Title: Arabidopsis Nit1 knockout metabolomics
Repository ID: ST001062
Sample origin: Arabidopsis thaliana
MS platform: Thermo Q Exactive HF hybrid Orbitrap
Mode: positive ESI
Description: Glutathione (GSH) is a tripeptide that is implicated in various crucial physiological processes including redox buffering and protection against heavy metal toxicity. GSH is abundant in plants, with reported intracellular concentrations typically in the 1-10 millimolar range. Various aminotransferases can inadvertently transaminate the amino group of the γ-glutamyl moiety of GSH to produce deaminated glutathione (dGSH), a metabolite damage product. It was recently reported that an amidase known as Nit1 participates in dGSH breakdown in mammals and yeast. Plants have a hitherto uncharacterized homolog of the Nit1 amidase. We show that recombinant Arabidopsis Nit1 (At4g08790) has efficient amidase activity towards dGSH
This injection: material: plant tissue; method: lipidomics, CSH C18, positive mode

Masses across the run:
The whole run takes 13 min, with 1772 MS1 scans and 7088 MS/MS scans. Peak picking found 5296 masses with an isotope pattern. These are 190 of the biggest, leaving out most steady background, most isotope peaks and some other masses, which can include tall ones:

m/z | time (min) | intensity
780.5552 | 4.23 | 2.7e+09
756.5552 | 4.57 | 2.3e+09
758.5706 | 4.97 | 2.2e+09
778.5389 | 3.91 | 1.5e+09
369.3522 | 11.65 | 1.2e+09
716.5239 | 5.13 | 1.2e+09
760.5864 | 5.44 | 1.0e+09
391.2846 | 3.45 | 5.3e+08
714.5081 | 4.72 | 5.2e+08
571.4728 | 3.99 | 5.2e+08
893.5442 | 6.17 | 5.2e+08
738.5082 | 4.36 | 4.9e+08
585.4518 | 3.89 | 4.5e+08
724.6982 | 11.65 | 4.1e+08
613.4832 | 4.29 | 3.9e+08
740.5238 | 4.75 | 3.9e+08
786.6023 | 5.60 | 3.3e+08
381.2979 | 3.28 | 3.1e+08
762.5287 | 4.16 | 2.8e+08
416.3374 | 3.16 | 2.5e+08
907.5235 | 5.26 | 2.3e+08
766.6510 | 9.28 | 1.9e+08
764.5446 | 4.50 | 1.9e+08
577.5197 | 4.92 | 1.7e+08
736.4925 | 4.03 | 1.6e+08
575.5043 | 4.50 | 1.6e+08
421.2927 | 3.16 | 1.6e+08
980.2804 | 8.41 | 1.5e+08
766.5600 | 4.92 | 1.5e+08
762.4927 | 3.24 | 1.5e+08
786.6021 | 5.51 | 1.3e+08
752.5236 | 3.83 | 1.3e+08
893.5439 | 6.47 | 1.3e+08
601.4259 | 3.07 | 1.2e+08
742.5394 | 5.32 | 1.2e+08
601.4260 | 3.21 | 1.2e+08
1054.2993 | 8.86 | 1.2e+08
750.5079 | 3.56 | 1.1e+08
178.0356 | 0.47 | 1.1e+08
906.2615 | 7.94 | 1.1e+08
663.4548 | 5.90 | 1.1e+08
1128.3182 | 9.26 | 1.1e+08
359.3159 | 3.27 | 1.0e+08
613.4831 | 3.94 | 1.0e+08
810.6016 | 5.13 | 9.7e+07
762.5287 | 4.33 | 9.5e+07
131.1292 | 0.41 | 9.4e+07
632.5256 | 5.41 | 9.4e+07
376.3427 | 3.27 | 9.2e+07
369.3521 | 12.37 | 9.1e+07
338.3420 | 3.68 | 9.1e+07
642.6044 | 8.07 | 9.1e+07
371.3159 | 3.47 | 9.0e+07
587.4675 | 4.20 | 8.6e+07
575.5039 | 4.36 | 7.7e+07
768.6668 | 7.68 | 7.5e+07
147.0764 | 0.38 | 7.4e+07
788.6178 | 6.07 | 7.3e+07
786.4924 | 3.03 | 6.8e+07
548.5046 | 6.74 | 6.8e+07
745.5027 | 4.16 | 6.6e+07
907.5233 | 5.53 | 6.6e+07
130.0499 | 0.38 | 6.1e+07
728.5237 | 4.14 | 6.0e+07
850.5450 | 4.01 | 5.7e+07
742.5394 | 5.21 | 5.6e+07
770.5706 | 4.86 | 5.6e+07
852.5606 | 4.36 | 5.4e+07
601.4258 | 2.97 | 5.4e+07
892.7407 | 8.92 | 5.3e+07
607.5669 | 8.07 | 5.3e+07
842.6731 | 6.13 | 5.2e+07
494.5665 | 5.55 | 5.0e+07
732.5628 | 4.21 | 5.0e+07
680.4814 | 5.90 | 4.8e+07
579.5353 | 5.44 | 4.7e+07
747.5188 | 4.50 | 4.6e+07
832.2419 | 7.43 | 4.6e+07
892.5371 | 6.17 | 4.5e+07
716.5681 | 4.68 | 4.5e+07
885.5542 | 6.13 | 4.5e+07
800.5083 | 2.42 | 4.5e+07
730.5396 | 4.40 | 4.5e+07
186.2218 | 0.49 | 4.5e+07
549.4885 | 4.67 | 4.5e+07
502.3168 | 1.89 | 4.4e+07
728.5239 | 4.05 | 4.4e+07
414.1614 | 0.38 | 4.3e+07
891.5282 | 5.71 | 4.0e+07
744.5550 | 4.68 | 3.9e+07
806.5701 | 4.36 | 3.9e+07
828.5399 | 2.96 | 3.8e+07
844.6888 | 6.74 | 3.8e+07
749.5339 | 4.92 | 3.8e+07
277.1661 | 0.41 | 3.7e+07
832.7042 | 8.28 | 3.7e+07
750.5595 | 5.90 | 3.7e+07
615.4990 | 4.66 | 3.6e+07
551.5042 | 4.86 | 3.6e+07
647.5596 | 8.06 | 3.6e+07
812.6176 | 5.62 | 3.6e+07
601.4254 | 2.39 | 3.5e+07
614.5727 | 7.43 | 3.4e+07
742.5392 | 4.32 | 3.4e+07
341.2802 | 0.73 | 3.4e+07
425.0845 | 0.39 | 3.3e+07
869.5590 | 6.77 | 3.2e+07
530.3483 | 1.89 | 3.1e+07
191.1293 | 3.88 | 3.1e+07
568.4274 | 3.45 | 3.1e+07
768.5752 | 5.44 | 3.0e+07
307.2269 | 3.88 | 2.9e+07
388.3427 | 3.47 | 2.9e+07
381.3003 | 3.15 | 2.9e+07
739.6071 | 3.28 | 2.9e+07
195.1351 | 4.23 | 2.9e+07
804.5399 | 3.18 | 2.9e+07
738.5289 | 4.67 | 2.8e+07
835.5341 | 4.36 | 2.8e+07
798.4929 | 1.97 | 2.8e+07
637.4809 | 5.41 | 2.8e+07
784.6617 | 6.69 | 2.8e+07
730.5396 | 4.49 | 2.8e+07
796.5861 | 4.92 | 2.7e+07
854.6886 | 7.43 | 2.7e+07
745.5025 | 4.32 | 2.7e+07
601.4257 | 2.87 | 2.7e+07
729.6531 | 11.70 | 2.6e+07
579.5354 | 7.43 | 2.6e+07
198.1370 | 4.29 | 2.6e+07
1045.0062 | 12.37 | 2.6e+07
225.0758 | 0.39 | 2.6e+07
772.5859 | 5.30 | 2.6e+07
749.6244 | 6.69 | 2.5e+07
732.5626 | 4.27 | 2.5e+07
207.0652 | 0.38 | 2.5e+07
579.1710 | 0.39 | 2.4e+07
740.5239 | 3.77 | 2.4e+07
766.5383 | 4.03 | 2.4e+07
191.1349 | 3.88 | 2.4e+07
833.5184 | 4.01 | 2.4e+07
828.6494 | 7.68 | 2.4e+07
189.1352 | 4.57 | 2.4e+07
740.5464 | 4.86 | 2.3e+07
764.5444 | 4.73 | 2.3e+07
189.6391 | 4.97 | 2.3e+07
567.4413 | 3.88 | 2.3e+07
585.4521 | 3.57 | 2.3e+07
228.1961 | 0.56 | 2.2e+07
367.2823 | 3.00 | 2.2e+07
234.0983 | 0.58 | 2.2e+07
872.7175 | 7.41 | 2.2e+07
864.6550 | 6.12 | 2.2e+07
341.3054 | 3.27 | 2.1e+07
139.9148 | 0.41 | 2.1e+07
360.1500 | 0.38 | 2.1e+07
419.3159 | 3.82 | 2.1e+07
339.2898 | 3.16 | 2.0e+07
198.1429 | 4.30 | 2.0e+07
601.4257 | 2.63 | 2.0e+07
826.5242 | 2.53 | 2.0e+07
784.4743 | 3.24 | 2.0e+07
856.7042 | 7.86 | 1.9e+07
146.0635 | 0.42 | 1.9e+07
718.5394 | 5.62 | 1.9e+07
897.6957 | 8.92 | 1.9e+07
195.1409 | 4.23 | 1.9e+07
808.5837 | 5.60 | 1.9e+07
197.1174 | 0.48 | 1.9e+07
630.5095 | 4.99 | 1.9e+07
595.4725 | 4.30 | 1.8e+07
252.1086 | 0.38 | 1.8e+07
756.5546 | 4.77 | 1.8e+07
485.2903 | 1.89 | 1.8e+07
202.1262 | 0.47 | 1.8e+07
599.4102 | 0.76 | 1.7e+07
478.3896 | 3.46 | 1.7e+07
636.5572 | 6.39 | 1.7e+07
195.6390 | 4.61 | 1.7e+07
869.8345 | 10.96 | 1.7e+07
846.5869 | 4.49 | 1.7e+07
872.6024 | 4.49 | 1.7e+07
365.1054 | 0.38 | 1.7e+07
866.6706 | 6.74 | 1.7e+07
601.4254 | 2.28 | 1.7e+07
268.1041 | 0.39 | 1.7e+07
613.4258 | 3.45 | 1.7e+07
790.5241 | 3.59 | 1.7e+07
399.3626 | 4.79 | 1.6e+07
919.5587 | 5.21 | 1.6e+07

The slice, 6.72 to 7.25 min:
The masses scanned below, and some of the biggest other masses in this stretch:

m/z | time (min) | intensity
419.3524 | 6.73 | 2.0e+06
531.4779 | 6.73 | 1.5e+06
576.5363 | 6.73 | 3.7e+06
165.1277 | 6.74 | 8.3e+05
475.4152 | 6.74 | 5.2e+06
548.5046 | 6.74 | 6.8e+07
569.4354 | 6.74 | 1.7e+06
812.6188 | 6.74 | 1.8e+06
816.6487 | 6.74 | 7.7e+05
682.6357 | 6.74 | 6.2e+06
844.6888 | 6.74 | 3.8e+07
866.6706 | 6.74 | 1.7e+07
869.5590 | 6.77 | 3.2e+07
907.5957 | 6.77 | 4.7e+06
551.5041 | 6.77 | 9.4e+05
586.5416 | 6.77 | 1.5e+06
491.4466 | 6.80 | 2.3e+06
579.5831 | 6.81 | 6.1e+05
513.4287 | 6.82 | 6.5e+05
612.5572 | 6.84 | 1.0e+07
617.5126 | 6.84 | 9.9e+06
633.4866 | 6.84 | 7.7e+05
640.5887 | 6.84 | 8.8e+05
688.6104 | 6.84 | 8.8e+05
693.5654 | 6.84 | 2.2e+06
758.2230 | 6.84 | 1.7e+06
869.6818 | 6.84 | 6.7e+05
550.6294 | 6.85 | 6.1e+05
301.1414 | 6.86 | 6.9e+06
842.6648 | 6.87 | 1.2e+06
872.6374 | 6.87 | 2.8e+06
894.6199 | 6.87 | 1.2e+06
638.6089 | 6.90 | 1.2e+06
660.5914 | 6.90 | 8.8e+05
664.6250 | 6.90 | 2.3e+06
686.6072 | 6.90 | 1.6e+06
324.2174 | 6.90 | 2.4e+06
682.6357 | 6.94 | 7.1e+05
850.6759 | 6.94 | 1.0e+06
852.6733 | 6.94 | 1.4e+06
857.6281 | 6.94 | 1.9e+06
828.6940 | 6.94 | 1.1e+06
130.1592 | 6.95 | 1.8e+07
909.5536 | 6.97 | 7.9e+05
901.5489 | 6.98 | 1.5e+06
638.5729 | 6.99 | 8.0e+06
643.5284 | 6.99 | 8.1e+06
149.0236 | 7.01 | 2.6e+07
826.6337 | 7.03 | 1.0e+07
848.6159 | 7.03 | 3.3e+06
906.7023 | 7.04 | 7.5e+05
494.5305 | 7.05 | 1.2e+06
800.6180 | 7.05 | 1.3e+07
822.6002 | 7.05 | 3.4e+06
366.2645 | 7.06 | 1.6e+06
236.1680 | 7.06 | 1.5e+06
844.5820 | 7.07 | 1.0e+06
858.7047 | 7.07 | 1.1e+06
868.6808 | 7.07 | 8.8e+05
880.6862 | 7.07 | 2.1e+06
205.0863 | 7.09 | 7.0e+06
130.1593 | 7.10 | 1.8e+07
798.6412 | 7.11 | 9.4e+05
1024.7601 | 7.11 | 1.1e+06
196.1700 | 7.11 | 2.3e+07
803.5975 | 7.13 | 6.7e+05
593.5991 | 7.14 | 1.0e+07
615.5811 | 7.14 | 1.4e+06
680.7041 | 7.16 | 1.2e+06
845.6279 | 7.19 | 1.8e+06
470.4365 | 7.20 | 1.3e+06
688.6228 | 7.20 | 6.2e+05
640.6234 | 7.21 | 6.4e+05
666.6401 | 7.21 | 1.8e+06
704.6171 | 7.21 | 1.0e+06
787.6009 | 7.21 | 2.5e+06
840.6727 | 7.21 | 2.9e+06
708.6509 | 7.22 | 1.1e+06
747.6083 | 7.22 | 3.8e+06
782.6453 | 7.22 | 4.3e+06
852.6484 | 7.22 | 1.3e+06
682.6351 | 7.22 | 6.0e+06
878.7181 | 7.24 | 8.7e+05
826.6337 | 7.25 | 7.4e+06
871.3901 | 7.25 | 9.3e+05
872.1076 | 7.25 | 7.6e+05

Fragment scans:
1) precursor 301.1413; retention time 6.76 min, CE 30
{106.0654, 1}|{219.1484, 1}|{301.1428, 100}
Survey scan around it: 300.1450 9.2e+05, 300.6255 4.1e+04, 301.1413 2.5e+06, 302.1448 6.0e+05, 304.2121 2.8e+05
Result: Composition C16H22NaO4+; not identified further. Another ion of the same compound would help confirm this.

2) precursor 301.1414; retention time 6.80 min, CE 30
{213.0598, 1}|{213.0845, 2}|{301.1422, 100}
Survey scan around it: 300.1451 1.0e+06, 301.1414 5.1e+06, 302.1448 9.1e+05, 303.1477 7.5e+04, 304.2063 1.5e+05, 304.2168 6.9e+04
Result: Best ion formula, uncertain: C16H22NaO4+. A better scan would help confirm this.

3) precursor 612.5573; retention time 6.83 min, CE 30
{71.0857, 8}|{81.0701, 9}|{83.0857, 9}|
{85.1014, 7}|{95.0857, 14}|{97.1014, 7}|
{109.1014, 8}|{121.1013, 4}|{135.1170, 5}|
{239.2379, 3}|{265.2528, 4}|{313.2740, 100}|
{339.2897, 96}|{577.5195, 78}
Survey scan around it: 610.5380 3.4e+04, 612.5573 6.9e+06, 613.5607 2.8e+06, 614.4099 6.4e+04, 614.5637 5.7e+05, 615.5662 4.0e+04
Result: diacylglycerol; DG 16:0_18:1; C37H70O5; [M+NH4]+.
Assigned peaks: 71.0857 C5H11+; 81.0701 C6H9+; 83.0857 C6H11+; 85.1014 C6H13+; 95.0857 C7H11+; 97.1014 C7H13+; 109.1014 C8H13+; 121.1013 C9H13+; 135.1170 C10H15+; 265.2528 C18H33O+; 313.2740 C19H37O3+; 339.2897 C21H39O3+; 577.5195 C37H69O4+

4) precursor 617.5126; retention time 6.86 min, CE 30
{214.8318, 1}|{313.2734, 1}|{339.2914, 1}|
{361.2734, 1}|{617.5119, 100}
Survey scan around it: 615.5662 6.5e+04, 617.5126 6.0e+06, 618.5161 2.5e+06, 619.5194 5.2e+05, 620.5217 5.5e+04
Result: Elutes with scan 3, and the two masses fit one molecule, C37H70O5, as [M+NH4]+ there and [M+Na]+ here. The ion is then C37H70NaO5+.

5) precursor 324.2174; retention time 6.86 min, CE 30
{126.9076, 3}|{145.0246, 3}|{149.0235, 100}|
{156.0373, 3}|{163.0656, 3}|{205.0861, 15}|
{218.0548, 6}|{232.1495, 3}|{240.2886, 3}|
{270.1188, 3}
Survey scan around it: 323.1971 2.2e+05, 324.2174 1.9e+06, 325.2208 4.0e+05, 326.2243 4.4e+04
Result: [M+NH4]+ of C18H26O4; probably Dipentyl phthalate, CCCCCOC(=O)c1ccccc1C(=O)OCCCCC or a near isomer. (p = 0.78). Class: Benzene and substituted derivatives. A better scan would help confirm this.
Assigned peaks: 149.0235 C8H5O3+

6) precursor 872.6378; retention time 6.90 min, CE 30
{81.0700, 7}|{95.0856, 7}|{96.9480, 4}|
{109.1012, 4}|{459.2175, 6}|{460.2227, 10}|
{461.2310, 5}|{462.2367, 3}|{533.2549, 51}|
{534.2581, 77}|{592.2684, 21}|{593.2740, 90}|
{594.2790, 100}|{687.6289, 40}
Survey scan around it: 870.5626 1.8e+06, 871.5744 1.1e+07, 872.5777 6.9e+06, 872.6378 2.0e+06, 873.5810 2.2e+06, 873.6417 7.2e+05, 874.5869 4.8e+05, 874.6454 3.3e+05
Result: Best ion formula, uncertain: C48H91NO10P+. The spectrum may be mixed.

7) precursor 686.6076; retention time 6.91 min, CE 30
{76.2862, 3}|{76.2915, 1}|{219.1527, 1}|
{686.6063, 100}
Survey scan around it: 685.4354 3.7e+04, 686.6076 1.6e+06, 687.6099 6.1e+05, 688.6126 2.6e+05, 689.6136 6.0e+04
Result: Composition C42H81NNaO4+; not identified further. Another ion of the same compound would help confirm this.

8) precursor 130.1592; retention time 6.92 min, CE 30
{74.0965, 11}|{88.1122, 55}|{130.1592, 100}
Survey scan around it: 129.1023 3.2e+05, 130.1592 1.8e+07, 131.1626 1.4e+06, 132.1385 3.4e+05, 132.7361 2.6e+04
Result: Composition C8H20N+; not identified further. (p = 1.00). Class: Organonitrogen compounds.
Assigned peaks: 74.0965 C4H12N+; 88.1122 C5H14N+; 130.1592 C8H20N+ precursor

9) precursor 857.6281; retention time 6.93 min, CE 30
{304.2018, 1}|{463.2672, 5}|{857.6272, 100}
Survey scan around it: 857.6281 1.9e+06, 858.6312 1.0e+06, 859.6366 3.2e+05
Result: [M+Na]+ of C53H86O7; probably 18:3-Glc-Stigmasterol, CCC=CCC=CCC=CCCCCCCCC(=O)OCC1OC(OC2CCC3(C)C(=CCC4C3CCC3(C)C(C(C)C=CC(CC)C(C)C)CCC43)C2)C(O)C(O)C1O or a near isomer. (p = 0.74). Class: Steroids and steroid derivatives. Another ion of the same compound would help confirm this.
Assigned peaks: 463.2672 C24H40NaO7+; 857.6272 C53H86NaO7+ precursor

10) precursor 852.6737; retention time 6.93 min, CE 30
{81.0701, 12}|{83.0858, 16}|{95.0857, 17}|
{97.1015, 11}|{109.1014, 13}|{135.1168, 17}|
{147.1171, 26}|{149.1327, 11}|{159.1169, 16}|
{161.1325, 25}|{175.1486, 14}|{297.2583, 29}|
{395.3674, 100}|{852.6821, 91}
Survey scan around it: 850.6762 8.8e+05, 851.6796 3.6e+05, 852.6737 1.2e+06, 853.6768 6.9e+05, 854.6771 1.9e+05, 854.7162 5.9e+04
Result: Elutes with scan 9, and together they fit one molecule, C53H86O7, as [M+Na]+ there and [M+NH4]+ here. From this scan alone: Fragments with one fitting formula: 161.1325 C12H17+, 159.1169 C12H15+, 149.1327 C11H17+, 147.1171 C11H15+, 135.1168 C10H15+, 109.1014 C8H13+, 97.1015 C7H13+, 95.0857 C7H11+, 83.0858 C6H11+, 81.0701 C6H9+.

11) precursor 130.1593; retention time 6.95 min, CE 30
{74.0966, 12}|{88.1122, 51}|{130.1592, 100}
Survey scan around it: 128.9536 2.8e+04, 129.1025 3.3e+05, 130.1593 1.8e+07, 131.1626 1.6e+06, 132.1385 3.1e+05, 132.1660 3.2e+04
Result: Composition C8H20N+; not identified further. (p = 1.00). Class: Organonitrogen compounds.
Assigned peaks: 74.0966 C4H12N+; 88.1122 C5H14N+; 130.1592 C8H20N+ precursor

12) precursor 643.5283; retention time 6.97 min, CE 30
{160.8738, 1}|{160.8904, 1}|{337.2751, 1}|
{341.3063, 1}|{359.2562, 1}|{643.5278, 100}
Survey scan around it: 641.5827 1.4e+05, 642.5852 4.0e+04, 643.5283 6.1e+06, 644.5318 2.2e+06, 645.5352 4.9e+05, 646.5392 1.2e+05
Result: Ion C39H72NaO5+, likely [M+Na]+ of C39H72O5; structure open. (p = 0.96). Class: Glycerolipids.
Assigned peaks: 337.2751 C21H37O3+; 341.3063 C21H41O3+; 359.2562 C21H36NaO3+; 643.5278 C39H72NaO5+ precursor

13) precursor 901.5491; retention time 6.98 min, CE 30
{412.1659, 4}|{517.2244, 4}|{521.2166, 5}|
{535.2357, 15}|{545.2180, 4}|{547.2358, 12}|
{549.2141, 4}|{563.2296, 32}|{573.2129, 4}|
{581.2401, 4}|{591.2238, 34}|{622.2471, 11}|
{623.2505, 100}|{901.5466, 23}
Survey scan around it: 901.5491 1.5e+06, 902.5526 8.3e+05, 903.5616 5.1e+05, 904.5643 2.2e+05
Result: Best ion formula, uncertain: C55H73N4O7+. (p = 0.64).
Chance of each structure for C55H72N4O7 [M+H]+: C=CC1=C(C)C2=NC1=CC1=NC(=C(CC)C1=CO)C=c1[nH]c3c(c1C)C(=O)C(O)(C(=O)OC)C=3C1=NC(=C2)C(C)C1CCC(=O)OCC=C(C)CCCC(C)CCCC(C)CCCC(C)C, p=0.50; other, p=0.50
Assigned peaks: 412.1659 C25H22N3O3+; 535.2357 C32H31N4O4+; 547.2358 C33H31N4O4+; 563.2296 C33H31N4O5+; 591.2238 C34H31N4O6+; 623.2505 C35H35N4O7+; 901.5466 C55H73N4O7+ precursor

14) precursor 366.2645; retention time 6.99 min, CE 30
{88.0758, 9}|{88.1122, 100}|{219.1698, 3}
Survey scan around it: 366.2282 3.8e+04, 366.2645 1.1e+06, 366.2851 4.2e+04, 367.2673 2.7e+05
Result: Best ion formula, uncertain: C21H36NO4+. (p = 0.74).
Assigned peaks: 88.0758 C4H10NO+; 88.1122 C5H14N+

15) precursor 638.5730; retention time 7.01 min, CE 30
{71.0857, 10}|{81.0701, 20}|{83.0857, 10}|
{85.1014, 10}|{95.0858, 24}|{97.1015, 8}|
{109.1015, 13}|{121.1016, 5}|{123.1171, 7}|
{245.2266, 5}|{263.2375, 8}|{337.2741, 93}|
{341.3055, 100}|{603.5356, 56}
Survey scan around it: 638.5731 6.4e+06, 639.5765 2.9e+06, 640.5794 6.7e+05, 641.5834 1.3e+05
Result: Elutes with scan 12, and the two masses fit one molecule, C39H72O5, as [M+Na]+ there and [M+NH4]+ here. Fragments are those of a diacylglycerol. Mass fits DG 18:0_18:2, C39H72O5, as [M+NH4]+.
Assigned peaks: 71.0857 C5H11+; 81.0701 C6H9+; 83.0857 C6H11+; 85.1014 C6H13+; 95.0858 C7H11+; 97.1015 C7H13+; 109.1015 C8H13+; 121.1016 C9H13+; 123.1171 C9H15+; 245.2266 C18H29+; 263.2375 C18H31O+; 337.2741 C21H37O3+; 341.3055 C21H41O3+; 603.5356 C39H71O4+

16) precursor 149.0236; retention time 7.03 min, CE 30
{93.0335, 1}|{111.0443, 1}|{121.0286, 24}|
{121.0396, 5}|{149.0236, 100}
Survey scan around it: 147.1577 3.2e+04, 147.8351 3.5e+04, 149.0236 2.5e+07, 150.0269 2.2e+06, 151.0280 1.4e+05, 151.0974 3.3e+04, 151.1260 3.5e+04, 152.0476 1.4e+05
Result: Composition C8H5O3+; not identified further. (p = 1.00).
Assigned peaks: 93.0335 C6H5O+; 121.0286 C7H5O2+; 149.0236 C8H5O3+ precursor

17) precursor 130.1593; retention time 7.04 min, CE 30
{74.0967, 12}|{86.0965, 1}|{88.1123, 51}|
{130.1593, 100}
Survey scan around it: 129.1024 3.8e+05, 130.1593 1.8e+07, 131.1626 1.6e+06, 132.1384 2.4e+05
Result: Composition C8H20N+; not identified further. (p = 1.00).
Assigned peaks: 74.0967 C4H12N+; 88.1123 C5H14N+; 130.1593 C8H20N+ precursor

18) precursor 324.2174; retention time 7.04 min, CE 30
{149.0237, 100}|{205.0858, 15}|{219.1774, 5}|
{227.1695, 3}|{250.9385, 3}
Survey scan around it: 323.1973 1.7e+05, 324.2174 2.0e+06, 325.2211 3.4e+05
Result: Composition C18H30NO4+; not identified further. (p = 0.99). Class: Benzene and substituted derivatives.
Assigned peaks: 149.0237 C8H5O3+

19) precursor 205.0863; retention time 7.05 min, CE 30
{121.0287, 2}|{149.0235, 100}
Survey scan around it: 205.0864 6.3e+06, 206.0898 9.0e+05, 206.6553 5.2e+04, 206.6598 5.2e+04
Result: Composition C12H13O3+; not identified further. Possibly formed in the source. (p = 0.97).
Assigned peaks: 149.0235 C8H5O3+

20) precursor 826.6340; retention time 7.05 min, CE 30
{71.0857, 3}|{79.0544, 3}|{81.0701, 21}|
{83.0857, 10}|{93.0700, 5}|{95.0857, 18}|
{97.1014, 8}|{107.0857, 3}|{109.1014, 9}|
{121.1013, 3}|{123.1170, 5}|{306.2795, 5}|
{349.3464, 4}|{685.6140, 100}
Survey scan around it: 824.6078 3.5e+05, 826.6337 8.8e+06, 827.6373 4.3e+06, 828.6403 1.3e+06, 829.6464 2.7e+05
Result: [M+H]+ of PE 42:3, C47H88NO8P (rule-based lipid annotation).
Assigned peaks: 81.0701 C6H9+; 83.0857 C6H11+; 93.0700 C7H9+; 95.0857 C7H11+; 97.1014 C7H13+; 109.1014 C8H13+; 123.1170 C9H15+; 306.2795 C20H36NO+; 349.3464 C24H45O+; 685.6140 C45H81O4+

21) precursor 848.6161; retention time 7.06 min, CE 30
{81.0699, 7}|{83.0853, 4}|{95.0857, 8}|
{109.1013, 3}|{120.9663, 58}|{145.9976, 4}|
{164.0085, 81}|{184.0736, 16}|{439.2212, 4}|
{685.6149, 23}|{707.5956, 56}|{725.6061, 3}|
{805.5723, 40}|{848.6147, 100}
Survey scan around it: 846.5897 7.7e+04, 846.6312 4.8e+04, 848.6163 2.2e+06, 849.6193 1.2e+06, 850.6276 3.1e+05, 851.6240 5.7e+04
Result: Comes out with scan 20, and together they fit one molecule, C47H88NO8P, as [M+H]+ there and [M+Na]+ here. The ion is then C47H88NNaO8P+.
Assigned peaks: 81.0699 C6H9+; 83.0853 C6H11+; 95.0857 C7H11+; 109.1013 C8H13+; 145.9976 C2H6NNaO3P+; 164.0085 C2H8NNaO4P+; 685.6149 C45H81O4+; 707.5956 C45H80NaO4+; 805.5723 C45H83NaO8P+; 848.6147 C47H88NNaO8P+ precursor

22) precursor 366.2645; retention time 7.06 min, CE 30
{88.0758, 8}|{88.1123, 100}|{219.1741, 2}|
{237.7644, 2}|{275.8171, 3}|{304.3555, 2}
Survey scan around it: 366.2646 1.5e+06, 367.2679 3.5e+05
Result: Best ion formula, uncertain: C21H36NO4+. (p = 0.87).
Assigned peaks: 88.0758 C4H10NO+; 88.1123 C5H14N+

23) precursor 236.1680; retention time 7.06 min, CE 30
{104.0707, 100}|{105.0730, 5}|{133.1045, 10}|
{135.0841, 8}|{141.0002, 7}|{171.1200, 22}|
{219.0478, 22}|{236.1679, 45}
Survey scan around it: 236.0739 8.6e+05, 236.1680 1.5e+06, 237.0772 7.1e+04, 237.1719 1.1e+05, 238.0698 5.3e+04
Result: Tentative formulas, best first: C11H26NO2S+ 0.89. Top candidate: [M+H]+ of C11H25NO2S. If C11H26NO2S+: fragment formulas: 171.1200 C10H19S+, 135.0841 C6H15OS+, 133.1045 C7H17S+, 104.0707 C4H10NO2+.

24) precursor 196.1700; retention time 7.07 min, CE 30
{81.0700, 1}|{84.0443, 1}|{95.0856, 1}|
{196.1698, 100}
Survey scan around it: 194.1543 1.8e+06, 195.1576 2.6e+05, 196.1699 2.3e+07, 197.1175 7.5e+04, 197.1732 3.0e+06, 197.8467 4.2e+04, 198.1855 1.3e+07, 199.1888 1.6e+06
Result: Composition C12H22NO+; not identified further. (p = 1.00).
Assigned peaks: 81.0700 C6H9+; 84.0443 C4H6NO+; 95.0856 C7H11+; 196.1698 C12H22NO+ precursor

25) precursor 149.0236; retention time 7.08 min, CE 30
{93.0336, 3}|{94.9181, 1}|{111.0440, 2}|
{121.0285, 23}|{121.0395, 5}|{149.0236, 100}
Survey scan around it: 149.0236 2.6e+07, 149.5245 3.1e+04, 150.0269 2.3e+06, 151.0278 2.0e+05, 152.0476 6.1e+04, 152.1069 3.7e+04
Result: Composition C8H5O3+; not identified further. (p = 1.00).
Assigned peaks: 93.0336 C6H5O+; 121.0285 C7H5O2+; 149.0236 C8H5O3+ precursor

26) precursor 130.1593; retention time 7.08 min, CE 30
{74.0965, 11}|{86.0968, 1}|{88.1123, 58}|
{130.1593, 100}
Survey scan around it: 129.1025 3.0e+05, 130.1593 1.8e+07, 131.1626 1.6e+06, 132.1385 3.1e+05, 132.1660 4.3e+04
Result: Composition C8H20N+; not identified further. (p = 1.00). Class: Organonitrogen compounds.
Assigned peaks: 74.0965 C4H12N+; 88.1123 C5H14N+; 130.1593 C8H20N+ precursor

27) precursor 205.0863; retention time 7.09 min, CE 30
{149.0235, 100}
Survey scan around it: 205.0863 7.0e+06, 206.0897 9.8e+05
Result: Composition C12H13O3+; not identified further. Possibly formed in the source. (p = 0.97).
Assigned peaks: 149.0235 C8H5O3+

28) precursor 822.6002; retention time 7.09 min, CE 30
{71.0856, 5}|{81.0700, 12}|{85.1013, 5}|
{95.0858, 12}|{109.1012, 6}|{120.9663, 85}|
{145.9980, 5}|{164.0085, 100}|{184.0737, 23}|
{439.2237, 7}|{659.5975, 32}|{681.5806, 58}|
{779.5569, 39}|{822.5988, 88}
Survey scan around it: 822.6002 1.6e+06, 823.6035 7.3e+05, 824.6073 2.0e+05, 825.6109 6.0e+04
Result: Composition C45H86NNaO8P+; not identified further. (p = 0.92). Class: Glycerophospholipids.
Assigned peaks: 71.0856 C5H11+; 81.0700 C6H9+; 85.1013 C6H13+; 95.0858 C7H11+; 109.1012 C8H13+; 145.9980 C2H6NNaO3P+; 164.0085 C2H8NNaO4P+; 779.5569 C43H81NaO8P+; 822.5988 C45H86NNaO8P+ precursor

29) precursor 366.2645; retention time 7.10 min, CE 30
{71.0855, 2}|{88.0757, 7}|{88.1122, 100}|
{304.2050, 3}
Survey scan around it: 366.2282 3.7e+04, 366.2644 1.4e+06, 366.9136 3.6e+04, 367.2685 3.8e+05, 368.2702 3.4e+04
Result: Best ion formula, uncertain: C21H36NO4+. (p = 0.68).
Assigned peaks: 88.0757 C4H10NO+; 88.1122 C5H14N+

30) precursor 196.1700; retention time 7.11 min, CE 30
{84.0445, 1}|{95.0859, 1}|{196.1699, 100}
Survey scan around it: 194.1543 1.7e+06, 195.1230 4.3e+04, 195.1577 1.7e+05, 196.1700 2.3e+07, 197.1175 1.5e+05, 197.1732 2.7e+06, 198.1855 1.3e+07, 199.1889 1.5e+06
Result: Composition C12H22NO+; not identified further. (p = 0.99).
Assigned peaks: 84.0445 C4H6NO+; 95.0859 C7H11+; 196.1699 C12H22NO+ precursor

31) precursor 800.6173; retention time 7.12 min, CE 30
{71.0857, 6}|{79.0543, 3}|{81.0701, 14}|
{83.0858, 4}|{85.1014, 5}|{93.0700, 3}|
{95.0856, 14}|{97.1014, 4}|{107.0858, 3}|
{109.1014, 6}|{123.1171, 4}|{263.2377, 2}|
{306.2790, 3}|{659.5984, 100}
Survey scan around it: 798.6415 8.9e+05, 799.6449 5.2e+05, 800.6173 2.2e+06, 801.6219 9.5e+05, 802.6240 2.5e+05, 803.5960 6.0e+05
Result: Appears at about the same time as scan 28, and together they fit one molecule, C45H86NO8P, as [M+Na]+ there and [M+H]+ here. Fragments are those of a phosphatidylethanolamine. Mass fits PE 40:2, C45H86NO8P, as [M+H]+.
Assigned peaks: 71.0857 C5H11+; 81.0701 C6H9+; 83.0858 C6H11+; 85.1014 C6H13+; 95.0856 C7H11+; 97.1014 C7H13+; 109.1014 C8H13+; 659.5984 C43H79O4+

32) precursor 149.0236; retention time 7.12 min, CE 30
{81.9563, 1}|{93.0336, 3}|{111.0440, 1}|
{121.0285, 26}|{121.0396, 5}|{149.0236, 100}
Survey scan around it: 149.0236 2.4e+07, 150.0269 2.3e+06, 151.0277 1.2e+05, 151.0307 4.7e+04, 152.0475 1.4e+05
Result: Composition C8H5O3+; not identified further. (p = 1.00).
Assigned peaks: 93.0336 C6H5O+; 121.0285 C7H5O2+; 149.0236 C8H5O3+ precursor

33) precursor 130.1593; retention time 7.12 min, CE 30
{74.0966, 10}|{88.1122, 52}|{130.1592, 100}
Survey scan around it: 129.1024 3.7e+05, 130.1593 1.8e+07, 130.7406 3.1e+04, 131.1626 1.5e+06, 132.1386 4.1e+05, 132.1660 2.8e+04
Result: Composition C8H20N+; not identified further. (p = 1.00). Class: Organonitrogen compounds.
Assigned peaks: 74.0966 C4H12N+; 88.1122 C5H14N+; 130.1592 C8H20N+ precursor

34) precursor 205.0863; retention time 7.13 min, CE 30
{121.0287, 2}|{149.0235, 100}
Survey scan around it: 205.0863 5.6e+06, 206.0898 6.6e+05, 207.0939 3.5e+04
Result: Composition C12H13O3+; not identified further. Possibly formed in the source. (p = 0.96).
Assigned peaks: 149.0235 C8H5O3+

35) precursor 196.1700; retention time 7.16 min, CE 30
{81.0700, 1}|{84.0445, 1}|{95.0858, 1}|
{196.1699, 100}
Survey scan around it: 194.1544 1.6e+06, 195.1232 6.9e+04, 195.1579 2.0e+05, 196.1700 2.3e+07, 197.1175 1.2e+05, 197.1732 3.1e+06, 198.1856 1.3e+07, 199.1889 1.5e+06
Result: Composition C12H22NO+; not identified further. (p = 1.00).
Assigned peaks: 81.0700 C6H9+; 84.0445 C4H6NO+; 95.0858 C7H11+; 196.1699 C12H22NO+ precursor

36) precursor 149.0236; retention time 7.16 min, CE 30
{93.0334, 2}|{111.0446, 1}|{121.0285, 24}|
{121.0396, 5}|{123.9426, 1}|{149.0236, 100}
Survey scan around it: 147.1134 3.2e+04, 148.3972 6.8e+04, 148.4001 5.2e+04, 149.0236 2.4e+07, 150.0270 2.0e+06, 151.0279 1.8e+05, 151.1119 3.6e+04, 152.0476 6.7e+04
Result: Composition C8H5O3+; not identified further. (p = 1.00).
Assigned peaks: 93.0334 C6H5O+; 121.0285 C7H5O2+; 149.0236 C8H5O3+ precursor

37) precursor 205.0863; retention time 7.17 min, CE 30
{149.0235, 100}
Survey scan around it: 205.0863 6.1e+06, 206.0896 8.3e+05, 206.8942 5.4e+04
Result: Composition C12H13O3+; not identified further. (p = 0.96).
Chance of each structure: 4-acetyl-2-prop-2-enoxybenzaldehyde, C=CCOc1cc(C(C)=O)ccc1C=O as [M+H]+, p=0.07; Monobutyl phthalate, CCCCOC(=O)c1ccccc1C(=O)O as [M+H-H2O]+, p=0.04; other, p=0.89
Assigned peaks: 149.0235 C8H5O3+

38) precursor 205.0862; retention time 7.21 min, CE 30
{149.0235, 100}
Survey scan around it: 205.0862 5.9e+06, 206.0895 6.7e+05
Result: Composition C12H13O3+; not identified further. (p = 0.96).
Assigned peaks: 149.0235 C8H5O3+

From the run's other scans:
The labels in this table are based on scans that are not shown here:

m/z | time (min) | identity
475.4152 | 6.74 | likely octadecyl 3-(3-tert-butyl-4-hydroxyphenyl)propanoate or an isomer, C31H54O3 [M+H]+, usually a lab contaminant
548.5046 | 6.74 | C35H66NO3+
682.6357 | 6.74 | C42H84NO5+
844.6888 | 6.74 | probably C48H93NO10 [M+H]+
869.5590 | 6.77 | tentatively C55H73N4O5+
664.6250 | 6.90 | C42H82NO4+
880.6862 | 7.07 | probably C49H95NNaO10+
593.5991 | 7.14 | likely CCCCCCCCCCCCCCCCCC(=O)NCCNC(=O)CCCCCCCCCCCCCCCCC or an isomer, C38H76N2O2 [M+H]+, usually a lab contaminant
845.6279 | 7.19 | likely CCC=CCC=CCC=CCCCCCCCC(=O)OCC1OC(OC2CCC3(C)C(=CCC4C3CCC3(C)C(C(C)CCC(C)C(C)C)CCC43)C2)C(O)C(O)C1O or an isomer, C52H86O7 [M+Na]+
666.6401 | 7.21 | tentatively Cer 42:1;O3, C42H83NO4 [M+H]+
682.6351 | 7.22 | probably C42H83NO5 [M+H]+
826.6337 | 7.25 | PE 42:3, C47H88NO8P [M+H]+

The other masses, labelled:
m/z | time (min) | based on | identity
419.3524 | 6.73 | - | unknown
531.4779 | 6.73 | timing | probably [M+H]+ of the molecule that gives 548.5046 (C35H62O3)
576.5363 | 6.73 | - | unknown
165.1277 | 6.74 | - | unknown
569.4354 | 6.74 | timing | probably [M+K]+ of the molecule that gives 548.5046 (C35H62O3)
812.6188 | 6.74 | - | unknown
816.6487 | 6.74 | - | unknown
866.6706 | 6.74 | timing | probably [M+Na]+ of the molecule that gives 844.6888 (C48H93NO10)
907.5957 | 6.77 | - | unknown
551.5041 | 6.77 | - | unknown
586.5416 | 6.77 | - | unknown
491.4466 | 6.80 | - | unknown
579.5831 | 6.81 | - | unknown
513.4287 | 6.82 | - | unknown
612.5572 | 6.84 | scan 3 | DG 16:0_18:1, C37H70O5 [M+NH4]+
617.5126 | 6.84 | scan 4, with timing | probably [M+Na]+ of the molecule that gives 612.5572 (DG 16:0_18:1)
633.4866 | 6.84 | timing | probably [M+K]+ of the molecule that gives 612.5572 (DG 16:0_18:1)
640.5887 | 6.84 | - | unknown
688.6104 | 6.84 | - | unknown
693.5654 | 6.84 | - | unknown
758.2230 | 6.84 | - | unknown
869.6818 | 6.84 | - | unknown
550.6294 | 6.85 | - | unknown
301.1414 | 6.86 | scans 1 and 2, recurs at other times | probably C16H22NaO4+ (perhaps background, or a peak's tail)
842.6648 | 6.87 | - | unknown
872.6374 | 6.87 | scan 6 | tentatively C48H91NO10P+ (the spectrum may be mixed)
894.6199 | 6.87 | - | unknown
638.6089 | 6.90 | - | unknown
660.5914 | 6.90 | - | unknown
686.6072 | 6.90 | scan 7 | probably C42H81NNaO4+
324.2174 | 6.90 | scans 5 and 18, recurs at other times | likely Dipentyl phthalate or an isomer, C18H26O4 [M+NH4]+, usually a lab contaminant (perhaps background, or a peak's tail)
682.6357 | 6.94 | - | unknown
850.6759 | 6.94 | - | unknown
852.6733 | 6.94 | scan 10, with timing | probably [M+NH4]+ of the molecule that gives 857.6281 (likely 18:3-Glc-Stigmasterol or an isomer)
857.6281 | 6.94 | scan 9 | likely 18:3-Glc-Stigmasterol or an isomer, C53H86O7 [M+Na]+
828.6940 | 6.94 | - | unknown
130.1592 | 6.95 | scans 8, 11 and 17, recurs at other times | C8H20N+ (perhaps background, or a peak's tail)
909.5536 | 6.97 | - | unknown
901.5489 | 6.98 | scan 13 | tentatively C55H73N4O7+
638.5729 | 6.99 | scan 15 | DG 18:0_18:2, C39H72O5 [M+NH4]+
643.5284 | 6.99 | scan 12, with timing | probably [M+Na]+ of the molecule that gives 638.5729 (DG 18:0_18:2)
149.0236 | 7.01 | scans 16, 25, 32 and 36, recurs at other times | C8H5O3+ (perhaps background, or a peak's tail)
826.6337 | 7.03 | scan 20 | PE 42:3, C47H88NO8P [M+H]+
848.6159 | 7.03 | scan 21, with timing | probably [M+Na]+ of the molecule that gives 826.6337 (PE 42:3)
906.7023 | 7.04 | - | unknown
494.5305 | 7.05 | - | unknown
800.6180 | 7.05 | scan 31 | PE 40:2, C45H86NO8P [M+H]+
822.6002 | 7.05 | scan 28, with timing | probably [M+Na]+ of the molecule that gives 800.6180 (PE 40:2)
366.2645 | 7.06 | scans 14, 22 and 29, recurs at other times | tentatively C21H36NO4+ (perhaps background, or a peak's tail)
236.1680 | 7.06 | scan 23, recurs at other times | unknown (perhaps background, or a peak's tail)
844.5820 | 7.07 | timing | probably [M+2Na-H]+ of the molecule that gives 800.6180 (PE 40:2)
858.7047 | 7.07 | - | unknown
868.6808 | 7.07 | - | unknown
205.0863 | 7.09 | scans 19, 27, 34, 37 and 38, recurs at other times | C12H13O3+ (perhaps background, or a peak's tail)
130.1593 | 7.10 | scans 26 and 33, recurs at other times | C8H20N+ (perhaps background, or a peak's tail)
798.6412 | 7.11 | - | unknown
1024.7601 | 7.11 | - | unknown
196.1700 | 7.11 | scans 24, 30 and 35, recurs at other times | C12H22NO+ (perhaps background, or a peak's tail)
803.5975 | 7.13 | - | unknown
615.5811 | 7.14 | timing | probably [M+Na]+ of the molecule that gives 593.5991 (C38H76N2O2), usually a lab contaminant
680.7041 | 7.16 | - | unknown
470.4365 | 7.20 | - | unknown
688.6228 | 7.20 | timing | probably [M+Na]+ of the molecule that gives 666.6401 (tentatively Cer 42:1;O3)
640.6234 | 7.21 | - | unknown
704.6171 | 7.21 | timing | probably [M+Na]+ of the molecule that gives 682.6351 (C42H83NO5)
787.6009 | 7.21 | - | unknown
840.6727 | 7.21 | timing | probably [M+NH4]+ of the molecule that gives 845.6279 (C52H86O7)
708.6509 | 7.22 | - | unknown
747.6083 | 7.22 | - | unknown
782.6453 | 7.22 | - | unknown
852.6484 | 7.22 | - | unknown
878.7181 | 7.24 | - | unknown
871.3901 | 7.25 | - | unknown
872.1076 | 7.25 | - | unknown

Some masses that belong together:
- At 6.74 min, 3 masses probably come from one molecule, C35H62O3: 548.5046 [M+NH4]+, 531.4779 [M+H]+ and 569.4354 [M+K]+.
- At 6.74 min, 2 masses probably come from one molecule, C48H93NO10: 844.6888 [M+H]+ and 866.6706 [M+Na]+.
- At 6.84 min, 3 masses probably come from one molecule, DG 16:0_18:1 (C37H70O5): 612.5572 [M+NH4]+, 617.5126 [M+Na]+ and 633.4866 [M+K]+.
- At 6.94 min, 2 masses probably come from one molecule, likely 18:3-Glc-Stigmasterol or an isomer (C53H86O7): 857.6281 [M+Na]+ and 852.6733 [M+NH4]+.
- At 6.99 min, 2 masses probably come from one molecule, DG 18:0_18:2 (C39H72O5): 638.5729 [M+NH4]+ and 643.5284 [M+Na]+.
- At 7.03 min, 2 masses probably come from one molecule, PE 42:3 (C47H88NO8P): 826.6337 [M+H]+ and 848.6159 [M+Na]+.
- At 7.05 min, 3 masses probably come from one molecule, PE 40:2 (C45H86NO8P): 800.6180 [M+H]+, 822.6002 [M+Na]+ and 844.5820 [M+2Na-H]+.
- At 7.14 min, 2 masses probably come from one molecule, likely CCCCCCCCCCCCCCCCCC(=O)NCCNC(=O)CCCCCCCCCCCCCCCCC or an isomer (C38H76N2O2), usually a lab contaminant: 593.5991 [M+H]+ and 615.5811 [M+Na]+.
- At 7.19 min, 2 masses probably come from one molecule, likely CCC=CCC=CCC=CCCCCCCCC(=O)OCC1OC(OC2CCC3(C)C(=CCC4C3CCC3(C)C(C(C)CCC(C)C(C)C)CCC43)C2)C(O)C(O)C1O or an isomer (C52H86O7): 845.6279 [M+Na]+ and 840.6727 [M+NH4]+.
- At 7.21 min, 2 masses probably come from one molecule, tentatively Cer 42:1;O3 (C42H83NO4): 666.6401 [M+H]+ and 688.6228 [M+Na]+.
- At 7.22 min, 2 masses probably come from one molecule, C42H83NO5: 682.6351 [M+H]+ and 704.6171 [M+Na]+.